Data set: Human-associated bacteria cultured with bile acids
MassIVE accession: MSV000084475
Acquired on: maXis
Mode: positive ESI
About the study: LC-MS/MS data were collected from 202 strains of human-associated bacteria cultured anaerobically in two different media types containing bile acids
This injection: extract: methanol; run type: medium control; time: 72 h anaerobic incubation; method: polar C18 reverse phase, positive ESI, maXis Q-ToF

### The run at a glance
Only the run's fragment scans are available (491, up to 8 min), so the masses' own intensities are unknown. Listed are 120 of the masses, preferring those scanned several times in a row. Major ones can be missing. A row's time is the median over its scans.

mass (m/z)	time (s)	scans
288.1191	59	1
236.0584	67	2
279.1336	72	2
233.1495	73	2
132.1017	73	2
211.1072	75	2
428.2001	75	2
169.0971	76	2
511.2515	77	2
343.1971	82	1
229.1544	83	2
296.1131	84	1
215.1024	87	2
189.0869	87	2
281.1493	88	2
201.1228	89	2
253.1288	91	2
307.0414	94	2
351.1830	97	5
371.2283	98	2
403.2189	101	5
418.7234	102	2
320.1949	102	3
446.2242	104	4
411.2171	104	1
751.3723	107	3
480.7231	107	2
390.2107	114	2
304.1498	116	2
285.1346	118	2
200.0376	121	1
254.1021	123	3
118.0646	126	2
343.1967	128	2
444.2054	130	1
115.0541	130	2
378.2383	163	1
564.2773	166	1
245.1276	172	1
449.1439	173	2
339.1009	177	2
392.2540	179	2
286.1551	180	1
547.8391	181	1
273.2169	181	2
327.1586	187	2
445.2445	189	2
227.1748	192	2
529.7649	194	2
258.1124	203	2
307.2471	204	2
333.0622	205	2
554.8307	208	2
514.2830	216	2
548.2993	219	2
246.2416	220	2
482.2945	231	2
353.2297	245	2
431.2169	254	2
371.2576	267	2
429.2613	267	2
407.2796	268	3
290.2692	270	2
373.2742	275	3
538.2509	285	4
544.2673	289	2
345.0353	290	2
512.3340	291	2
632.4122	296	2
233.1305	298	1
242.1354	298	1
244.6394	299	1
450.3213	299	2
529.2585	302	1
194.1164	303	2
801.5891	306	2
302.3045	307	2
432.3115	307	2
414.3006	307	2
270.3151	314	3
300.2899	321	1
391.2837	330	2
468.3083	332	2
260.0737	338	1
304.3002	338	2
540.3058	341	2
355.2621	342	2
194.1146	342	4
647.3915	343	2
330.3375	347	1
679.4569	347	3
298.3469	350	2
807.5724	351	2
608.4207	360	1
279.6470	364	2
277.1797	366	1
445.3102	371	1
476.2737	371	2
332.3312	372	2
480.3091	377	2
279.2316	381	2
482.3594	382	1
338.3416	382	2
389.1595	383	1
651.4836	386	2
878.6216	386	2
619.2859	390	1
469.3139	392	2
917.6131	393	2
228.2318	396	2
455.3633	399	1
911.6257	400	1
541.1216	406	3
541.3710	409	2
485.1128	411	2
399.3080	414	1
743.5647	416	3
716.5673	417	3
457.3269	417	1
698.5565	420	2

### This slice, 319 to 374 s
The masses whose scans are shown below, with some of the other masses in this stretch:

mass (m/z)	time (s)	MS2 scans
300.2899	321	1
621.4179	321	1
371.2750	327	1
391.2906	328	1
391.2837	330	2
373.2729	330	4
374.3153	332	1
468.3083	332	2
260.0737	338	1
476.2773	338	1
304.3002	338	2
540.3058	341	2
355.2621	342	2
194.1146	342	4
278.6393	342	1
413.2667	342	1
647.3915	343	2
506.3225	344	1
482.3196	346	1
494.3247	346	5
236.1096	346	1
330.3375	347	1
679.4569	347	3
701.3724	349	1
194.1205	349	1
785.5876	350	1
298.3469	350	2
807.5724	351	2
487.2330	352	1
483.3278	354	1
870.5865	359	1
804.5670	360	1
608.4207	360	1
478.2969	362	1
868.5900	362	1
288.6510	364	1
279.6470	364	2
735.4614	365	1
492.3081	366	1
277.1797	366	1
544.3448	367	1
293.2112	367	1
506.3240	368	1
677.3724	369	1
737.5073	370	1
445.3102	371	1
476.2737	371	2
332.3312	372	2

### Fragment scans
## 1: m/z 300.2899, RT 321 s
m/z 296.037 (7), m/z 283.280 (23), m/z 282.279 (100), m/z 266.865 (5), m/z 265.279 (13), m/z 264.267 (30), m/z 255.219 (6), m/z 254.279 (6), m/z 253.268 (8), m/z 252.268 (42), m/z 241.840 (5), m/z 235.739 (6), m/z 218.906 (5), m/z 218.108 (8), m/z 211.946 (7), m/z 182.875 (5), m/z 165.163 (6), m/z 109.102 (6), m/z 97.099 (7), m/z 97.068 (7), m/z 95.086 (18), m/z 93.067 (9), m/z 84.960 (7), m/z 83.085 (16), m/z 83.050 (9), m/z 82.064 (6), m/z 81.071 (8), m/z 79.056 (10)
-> Ion formula C18H38NO2+; adduct and structure open. (p = 1.00).
Peak assignments: 81.071 C6H9+; 82.064 C5H8N+; 83.085 C6H11+; 95.086 C7H11+; 252.268 C17H34N+ loss of CH4O2; 282.279 C18H36NO+ loss of H2O

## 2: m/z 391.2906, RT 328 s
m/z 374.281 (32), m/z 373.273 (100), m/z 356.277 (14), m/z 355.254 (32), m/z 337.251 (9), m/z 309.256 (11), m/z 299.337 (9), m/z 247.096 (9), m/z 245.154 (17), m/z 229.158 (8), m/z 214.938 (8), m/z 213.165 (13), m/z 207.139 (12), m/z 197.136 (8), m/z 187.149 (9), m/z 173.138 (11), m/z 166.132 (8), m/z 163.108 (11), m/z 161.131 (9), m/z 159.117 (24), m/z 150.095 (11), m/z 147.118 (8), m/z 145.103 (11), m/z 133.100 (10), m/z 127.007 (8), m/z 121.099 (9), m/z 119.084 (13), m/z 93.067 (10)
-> Fragments with one fitting formula: 163.108 C6H15N2O3+, 159.117 C12H15+. Formula: undetermined. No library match.

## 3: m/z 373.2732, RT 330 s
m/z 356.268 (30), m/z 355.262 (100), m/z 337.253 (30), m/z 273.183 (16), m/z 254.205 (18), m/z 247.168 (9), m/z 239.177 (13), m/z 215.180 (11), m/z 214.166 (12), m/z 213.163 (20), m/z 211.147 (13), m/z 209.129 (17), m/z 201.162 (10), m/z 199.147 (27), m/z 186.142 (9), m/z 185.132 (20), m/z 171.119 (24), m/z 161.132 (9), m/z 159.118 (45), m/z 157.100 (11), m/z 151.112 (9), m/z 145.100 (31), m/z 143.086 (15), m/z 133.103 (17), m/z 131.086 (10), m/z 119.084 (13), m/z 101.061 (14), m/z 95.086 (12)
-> Ion formula C24H37O3+; adduct and structure open. (p = 1.00).
Peak assignments: 95.086 C7H11+; 131.086 C10H11+; 143.086 C11H11+; 145.100 C11H13+; 151.112 C10H15O+; 157.100 C12H13+; 159.118 C12H15+; 161.132 C12H17+; 185.132 C14H17+; 199.147 C15H19+; 213.163 C16H21+; 215.180 C16H23+; 247.168 C16H23O2+; 273.183 C18H25O2+; 337.253 C24H33O+ loss of 2 H2O; 355.262 C24H35O2+ loss of H2O
Structure candidates for C24H40O5 [M+H-2H2O]+, most likely first: 0.10 cholic acid, CC(CCC(=O)O)C1CCC2C3C(O)CC4CC(O)CCC4(C)C3CC(O)C12C; 0.90 other

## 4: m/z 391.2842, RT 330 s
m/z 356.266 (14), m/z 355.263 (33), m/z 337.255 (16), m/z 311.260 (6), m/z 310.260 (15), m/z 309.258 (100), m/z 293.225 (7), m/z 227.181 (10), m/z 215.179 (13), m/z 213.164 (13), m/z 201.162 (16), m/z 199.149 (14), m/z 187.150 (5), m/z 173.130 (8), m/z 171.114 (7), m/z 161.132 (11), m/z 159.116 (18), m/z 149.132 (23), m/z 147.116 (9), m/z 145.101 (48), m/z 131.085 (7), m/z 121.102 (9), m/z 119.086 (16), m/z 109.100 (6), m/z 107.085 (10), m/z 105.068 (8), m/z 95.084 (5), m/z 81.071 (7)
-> Level 3: C24H38O4 | [M+H]+ | 12-Ketolithocholic acid or isomer | CC(CCC(=O)O)C1CCC2C3CCC4CC(O)CCC4(C)C3CC(=O)C12C.
Peak assignments: 107.085 C8H11+; 119.086 C9H11+; 121.102 C9H13+; 131.085 C10H11+; 145.101 C11H13+; 147.116 C11H15+; 149.132 C11H17+; 159.116 C12H15+; 161.132 C12H17+; 213.164 C16H21+; 215.179 C16H23+; 309.258 C23H33+; 355.263 C24H35O2+ loss of 2 H2O

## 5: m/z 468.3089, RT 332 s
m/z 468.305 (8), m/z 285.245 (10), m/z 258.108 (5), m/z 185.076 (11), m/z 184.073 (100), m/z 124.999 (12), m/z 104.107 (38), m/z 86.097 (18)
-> LPC 14:0, C22H46NO7P, [M+H]+; lysophosphatidylcholine by its class-specific fragments.
Peak assignments: 86.097 C5H12N+; 104.107 C5H14NO+; 184.073 C5H15NO4P+; 285.245 C20H31N+•; 468.305 precursor

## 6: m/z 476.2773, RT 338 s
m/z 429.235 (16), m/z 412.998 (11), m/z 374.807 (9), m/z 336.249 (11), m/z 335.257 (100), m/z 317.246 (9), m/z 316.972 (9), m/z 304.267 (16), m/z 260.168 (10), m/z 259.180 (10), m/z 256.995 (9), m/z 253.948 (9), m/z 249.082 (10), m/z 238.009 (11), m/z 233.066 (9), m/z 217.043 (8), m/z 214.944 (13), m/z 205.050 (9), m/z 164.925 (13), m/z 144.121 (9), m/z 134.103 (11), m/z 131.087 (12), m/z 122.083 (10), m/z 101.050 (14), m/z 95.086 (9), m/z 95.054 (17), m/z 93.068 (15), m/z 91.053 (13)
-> Lipid: LPE 18:3 (C23H42NO7P, [M+H]+).
Peak assignments: 205.050 C11H9O4+; 317.246 C21H33O2+; 335.257 C21H35O3+

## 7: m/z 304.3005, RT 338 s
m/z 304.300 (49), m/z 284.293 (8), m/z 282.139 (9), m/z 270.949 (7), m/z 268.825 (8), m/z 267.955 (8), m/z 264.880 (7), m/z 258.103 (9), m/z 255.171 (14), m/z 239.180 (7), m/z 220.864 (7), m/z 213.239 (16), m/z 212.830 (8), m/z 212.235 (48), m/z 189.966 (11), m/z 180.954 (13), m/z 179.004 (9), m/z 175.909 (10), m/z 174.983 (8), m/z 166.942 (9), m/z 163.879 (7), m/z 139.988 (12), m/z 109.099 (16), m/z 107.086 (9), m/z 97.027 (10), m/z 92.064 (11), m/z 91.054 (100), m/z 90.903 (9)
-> [M]+ of C21H38N; a weak lead is Benzododecinium, CCCCCCCCCCCC[N+](C)(C)Cc1ccccc1 or something close to it.

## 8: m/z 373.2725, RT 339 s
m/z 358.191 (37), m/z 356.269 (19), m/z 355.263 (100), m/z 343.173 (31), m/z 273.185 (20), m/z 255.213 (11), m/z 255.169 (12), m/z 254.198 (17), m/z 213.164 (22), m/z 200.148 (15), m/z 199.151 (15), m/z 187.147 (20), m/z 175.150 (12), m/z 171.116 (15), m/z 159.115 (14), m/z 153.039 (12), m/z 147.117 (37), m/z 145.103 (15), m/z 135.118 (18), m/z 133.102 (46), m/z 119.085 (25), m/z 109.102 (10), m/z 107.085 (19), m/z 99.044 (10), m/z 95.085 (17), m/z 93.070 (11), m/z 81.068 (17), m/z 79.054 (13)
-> Ion formula C24H37O3+; adduct and structure open. (p = 0.96).
Peak assignments: 79.054 C6H7+; 93.070 C7H9+; 95.085 C7H11+; 99.044 C5H7O2+; 107.085 C8H11+; 109.102 C8H13+; 119.085 C9H11+; 133.102 C10H13+; 135.118 C10H15+; 147.117 C11H15+; 171.116 C13H15+; 187.147 C14H19+; 213.164 C16H21+; 273.185 C18H25O2+; 355.263 C24H35O2+ loss of H2O

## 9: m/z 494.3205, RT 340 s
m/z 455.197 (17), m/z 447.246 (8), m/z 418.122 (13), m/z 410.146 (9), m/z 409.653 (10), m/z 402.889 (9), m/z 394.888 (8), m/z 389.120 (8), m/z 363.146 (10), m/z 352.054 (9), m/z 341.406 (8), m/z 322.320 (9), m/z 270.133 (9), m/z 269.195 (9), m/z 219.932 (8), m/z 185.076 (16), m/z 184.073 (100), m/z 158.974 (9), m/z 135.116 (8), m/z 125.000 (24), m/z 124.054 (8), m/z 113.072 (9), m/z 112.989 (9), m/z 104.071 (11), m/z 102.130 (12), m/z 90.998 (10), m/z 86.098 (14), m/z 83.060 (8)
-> Fragments with one fitting formula: 135.116 C10H15+, 83.060 C4H7N2+. Formula: undetermined. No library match.

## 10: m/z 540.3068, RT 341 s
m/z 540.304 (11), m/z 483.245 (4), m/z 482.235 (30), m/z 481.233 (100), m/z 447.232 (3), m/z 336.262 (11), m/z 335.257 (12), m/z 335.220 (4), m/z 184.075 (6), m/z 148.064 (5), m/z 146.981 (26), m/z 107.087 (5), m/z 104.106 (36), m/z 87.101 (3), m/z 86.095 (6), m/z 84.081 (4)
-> Likely formula C26H48NO7P ([M+Na]+, ion C26H48NNaO7P+). (p = 0.93).
Peak assignments: 84.081 C5H10N+; 86.095 C5H12N+; 104.106 C5H14NO+; 146.981 C2H5NaO4P+; 184.075 C12H10NO+; 481.233 C23H39NaO7P+ loss of C3H9N; 540.304 precursor

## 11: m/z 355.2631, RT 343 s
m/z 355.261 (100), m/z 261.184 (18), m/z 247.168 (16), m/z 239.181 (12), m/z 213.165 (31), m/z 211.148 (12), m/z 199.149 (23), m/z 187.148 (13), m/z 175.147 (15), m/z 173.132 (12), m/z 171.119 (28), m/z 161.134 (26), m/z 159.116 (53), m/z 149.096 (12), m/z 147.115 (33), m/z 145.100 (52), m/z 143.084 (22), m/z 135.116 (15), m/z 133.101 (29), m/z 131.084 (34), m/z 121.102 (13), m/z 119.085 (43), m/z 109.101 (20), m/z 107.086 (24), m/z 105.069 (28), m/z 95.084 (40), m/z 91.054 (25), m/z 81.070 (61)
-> Ion formula C24H35O2+; adduct and structure open. (p = 1.00).
Peak assignments: 81.070 C6H9+; 91.054 C7H7+; 105.069 C8H9+; 107.086 C8H11+; 109.101 C8H13+; 119.085 C9H11+; 121.102 C9H13+; 133.101 C10H13+; 135.116 C10H15+; 145.100 C11H13+; 149.096 C10H13O+; 159.116 C12H15+; 173.132 C13H17+; 187.148 C14H19+; 199.149 C15H19+; 211.148 C16H19+; 247.168 C16H23O2+; 261.184 C17H25O2+ loss of C7H10; 355.261 precursor

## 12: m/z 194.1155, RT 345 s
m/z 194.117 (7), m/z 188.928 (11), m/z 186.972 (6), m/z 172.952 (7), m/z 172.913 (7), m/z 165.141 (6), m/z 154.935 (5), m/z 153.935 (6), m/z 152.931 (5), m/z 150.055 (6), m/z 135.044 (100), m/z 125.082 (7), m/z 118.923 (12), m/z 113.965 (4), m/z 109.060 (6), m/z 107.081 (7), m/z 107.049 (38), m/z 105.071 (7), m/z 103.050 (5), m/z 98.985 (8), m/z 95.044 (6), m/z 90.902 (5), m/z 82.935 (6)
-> Fragments with one fitting formula: 125.082 C5H9N4+, 107.049 C7H7O+. Formula: undetermined. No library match.

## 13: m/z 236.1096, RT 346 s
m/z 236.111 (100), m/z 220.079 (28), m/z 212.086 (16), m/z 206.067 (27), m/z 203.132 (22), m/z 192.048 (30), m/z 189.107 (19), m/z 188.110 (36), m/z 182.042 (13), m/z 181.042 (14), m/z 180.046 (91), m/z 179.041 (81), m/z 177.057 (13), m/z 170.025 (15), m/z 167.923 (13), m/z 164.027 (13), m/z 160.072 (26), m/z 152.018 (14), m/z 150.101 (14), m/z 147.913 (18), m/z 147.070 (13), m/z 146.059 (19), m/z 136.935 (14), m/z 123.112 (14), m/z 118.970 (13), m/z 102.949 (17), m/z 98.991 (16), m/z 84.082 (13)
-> Ion formula probably C13H18NOS+. This spectrum alone may not be enough to confirm it.

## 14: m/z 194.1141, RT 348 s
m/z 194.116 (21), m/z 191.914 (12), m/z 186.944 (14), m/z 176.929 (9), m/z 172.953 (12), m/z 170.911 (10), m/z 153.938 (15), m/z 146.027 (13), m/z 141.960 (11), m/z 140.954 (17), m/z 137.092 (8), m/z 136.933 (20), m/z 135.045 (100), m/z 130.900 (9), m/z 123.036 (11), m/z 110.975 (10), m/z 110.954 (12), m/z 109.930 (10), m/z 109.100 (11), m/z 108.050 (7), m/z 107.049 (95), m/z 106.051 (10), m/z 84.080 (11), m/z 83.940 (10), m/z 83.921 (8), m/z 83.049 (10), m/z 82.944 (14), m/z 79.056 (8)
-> Fragments with one fitting formula: 84.080 C5H10N+, 83.049 C5H7O+. Formula: undetermined. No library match.

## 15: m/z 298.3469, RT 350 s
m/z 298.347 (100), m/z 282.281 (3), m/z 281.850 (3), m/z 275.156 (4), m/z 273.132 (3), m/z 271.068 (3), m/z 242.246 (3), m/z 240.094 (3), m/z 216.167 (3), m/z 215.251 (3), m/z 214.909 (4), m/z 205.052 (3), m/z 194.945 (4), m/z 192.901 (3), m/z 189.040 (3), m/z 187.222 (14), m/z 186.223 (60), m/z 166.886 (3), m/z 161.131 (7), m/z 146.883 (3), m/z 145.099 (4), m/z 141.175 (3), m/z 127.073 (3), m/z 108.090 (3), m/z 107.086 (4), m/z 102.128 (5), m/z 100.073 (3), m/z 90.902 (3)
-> Ion formula probably C20H44N+.

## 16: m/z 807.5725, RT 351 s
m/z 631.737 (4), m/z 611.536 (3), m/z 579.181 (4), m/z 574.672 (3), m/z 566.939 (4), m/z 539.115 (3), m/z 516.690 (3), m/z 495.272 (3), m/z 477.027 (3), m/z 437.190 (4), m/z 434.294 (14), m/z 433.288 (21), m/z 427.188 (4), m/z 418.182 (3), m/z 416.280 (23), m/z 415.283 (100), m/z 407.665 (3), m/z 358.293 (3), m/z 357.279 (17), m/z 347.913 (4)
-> Ion formula C48H80NaO8+; adduct and structure open. (p = 0.97). Likely class: Steroids and steroid derivatives.
Peak assignments: 357.279 C24H37O2+

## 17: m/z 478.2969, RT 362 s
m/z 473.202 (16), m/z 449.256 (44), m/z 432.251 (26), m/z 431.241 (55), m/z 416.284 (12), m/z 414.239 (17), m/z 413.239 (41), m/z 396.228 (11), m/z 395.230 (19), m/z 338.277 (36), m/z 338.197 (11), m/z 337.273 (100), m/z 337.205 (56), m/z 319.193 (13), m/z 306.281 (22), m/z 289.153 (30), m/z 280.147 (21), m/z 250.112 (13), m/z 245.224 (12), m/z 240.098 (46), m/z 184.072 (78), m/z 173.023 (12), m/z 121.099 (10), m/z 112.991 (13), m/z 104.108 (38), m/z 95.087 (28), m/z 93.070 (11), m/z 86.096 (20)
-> Fragments with one fitting formula: 104.108 C5H14NO+, 93.070 C7H9+, 86.096 C5H12N+. Formula: undetermined. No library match.

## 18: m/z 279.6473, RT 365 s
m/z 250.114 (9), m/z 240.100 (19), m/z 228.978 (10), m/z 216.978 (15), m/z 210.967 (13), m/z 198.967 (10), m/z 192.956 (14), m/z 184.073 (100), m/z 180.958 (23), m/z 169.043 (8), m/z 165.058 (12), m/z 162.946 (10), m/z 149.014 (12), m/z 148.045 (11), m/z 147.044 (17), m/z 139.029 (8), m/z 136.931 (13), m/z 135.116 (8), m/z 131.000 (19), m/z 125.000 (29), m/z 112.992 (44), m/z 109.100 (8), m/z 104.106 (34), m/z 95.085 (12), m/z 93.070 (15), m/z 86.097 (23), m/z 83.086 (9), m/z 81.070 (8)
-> Formula: undetermined. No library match.

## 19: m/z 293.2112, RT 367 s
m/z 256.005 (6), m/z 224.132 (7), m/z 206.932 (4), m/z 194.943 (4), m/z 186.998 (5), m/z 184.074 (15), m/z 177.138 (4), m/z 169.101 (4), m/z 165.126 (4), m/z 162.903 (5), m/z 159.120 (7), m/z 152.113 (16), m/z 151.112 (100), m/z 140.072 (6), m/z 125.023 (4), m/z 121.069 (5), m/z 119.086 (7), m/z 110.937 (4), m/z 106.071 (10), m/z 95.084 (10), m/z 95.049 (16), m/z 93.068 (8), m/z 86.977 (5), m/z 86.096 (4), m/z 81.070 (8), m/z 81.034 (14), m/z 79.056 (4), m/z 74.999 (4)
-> Ion formula C18H29O3+; adduct and structure open. (p = 0.94).
Peak assignments: 81.034 C5H5O+; 81.070 C6H9+; 95.049 C6H7O+; 119.086 C9H11+; 151.112 C10H15O+

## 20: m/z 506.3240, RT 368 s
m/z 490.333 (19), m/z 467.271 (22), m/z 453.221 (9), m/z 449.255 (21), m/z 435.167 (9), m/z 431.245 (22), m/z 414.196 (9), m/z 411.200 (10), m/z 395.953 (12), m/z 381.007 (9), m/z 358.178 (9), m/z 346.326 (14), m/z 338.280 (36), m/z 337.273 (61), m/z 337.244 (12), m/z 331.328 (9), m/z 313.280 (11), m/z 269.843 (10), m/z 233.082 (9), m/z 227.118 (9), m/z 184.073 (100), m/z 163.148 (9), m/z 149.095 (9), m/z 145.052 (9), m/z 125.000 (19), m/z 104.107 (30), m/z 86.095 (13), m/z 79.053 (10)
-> LPC 17:2, C25H48NO7P, [M+H]+; lysophosphatidylcholine by its class-specific fragments.
Peak assignments: 79.053 C6H7+; 104.107 C5H14NO+; 125.000 C2H6O4P+; 163.148 C12H19+; 184.073 C5H15NO4P+; 233.082 C13H13O4+; 337.273 C21H37O3+; 338.280 C17H41NO3P+; 431.245 C21H38NO6P+•

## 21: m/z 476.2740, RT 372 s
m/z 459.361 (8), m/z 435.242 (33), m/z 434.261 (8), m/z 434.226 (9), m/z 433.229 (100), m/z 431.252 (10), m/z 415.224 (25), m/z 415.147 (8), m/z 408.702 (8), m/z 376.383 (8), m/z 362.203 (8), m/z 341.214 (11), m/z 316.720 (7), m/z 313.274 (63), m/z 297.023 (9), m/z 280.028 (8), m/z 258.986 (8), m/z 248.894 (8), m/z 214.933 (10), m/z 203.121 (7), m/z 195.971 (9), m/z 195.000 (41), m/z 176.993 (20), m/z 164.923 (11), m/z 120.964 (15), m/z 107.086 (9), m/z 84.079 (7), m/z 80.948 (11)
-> Ion formula C21H44NNaO7P+; adduct and structure open.

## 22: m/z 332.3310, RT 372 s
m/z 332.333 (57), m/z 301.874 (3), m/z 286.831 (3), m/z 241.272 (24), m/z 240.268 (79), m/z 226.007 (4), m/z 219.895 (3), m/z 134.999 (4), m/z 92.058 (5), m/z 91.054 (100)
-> [M]+ of C23H42N; probably Benzyl-dimethyl-tetradecylammonium, CCCCCCCCCCCCCC[N+](C)(C)Cc1ccccc1 or a near isomer. A better scan would help confirm this. (p = 0.83).
Peak assignments: 91.054 C7H7+; 240.268 C16H34N+ loss of C7H8; 332.333 precursor
Structure candidates for C23H42N [M]+, most likely first: 0.35 Benzyl-dimethyl-tetradecylammonium, CCCCCCCCCCCCCC[N+](C)(C)Cc1ccccc1; 0.03 benzyl-dodecyl-methyl-propylazanium, CCCCCCCCCCCC[N+](C)(CCC)Cc1ccccc1; 0.62 other

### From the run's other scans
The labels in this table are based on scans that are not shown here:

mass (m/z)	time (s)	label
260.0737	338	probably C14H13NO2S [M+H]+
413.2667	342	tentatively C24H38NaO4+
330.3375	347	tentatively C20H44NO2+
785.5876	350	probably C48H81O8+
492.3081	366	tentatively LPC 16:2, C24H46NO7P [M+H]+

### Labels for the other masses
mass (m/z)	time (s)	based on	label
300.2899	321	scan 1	C18H38NO2+
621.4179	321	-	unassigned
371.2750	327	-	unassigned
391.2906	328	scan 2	unassigned
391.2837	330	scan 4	tentatively 12-Ketolithocholic acid or an isomer, C24H38O4 [M+H]+
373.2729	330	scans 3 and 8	C24H37O3+
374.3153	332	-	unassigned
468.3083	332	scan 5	LPC 14:0, C22H46NO7P [M+H]+
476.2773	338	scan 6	LPE 18:3, C23H42NO7P [M+H]+
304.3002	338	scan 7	tentatively Benzododecinium or an isomer, C21H38N [M]+, usually a lab contaminant
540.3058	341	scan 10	probably C26H48NO7P [M+Na]+
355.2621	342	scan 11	C24H35O2+
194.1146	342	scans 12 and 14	unassigned
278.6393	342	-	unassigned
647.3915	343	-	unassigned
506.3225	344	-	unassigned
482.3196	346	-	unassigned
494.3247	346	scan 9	unassigned
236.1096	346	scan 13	tentatively C13H18NOS+
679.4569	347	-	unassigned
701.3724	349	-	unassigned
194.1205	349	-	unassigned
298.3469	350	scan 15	tentatively C20H44N+
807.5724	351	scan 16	C48H80NaO8+
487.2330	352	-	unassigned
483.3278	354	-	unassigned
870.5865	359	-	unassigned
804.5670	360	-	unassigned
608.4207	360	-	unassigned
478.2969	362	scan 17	unassigned
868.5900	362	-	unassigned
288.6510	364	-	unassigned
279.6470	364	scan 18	unassigned
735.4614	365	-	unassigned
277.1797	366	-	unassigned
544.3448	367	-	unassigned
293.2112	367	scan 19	C18H29O3+
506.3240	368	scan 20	LPC 17:2, C25H48NO7P [M+H]+
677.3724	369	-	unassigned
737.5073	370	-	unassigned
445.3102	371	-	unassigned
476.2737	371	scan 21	probably C21H44NNaO7P+
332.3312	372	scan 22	likely Benzyl-dimethyl-tetradecylammonium or an isomer, C23H42N [M]+, usually a lab contaminant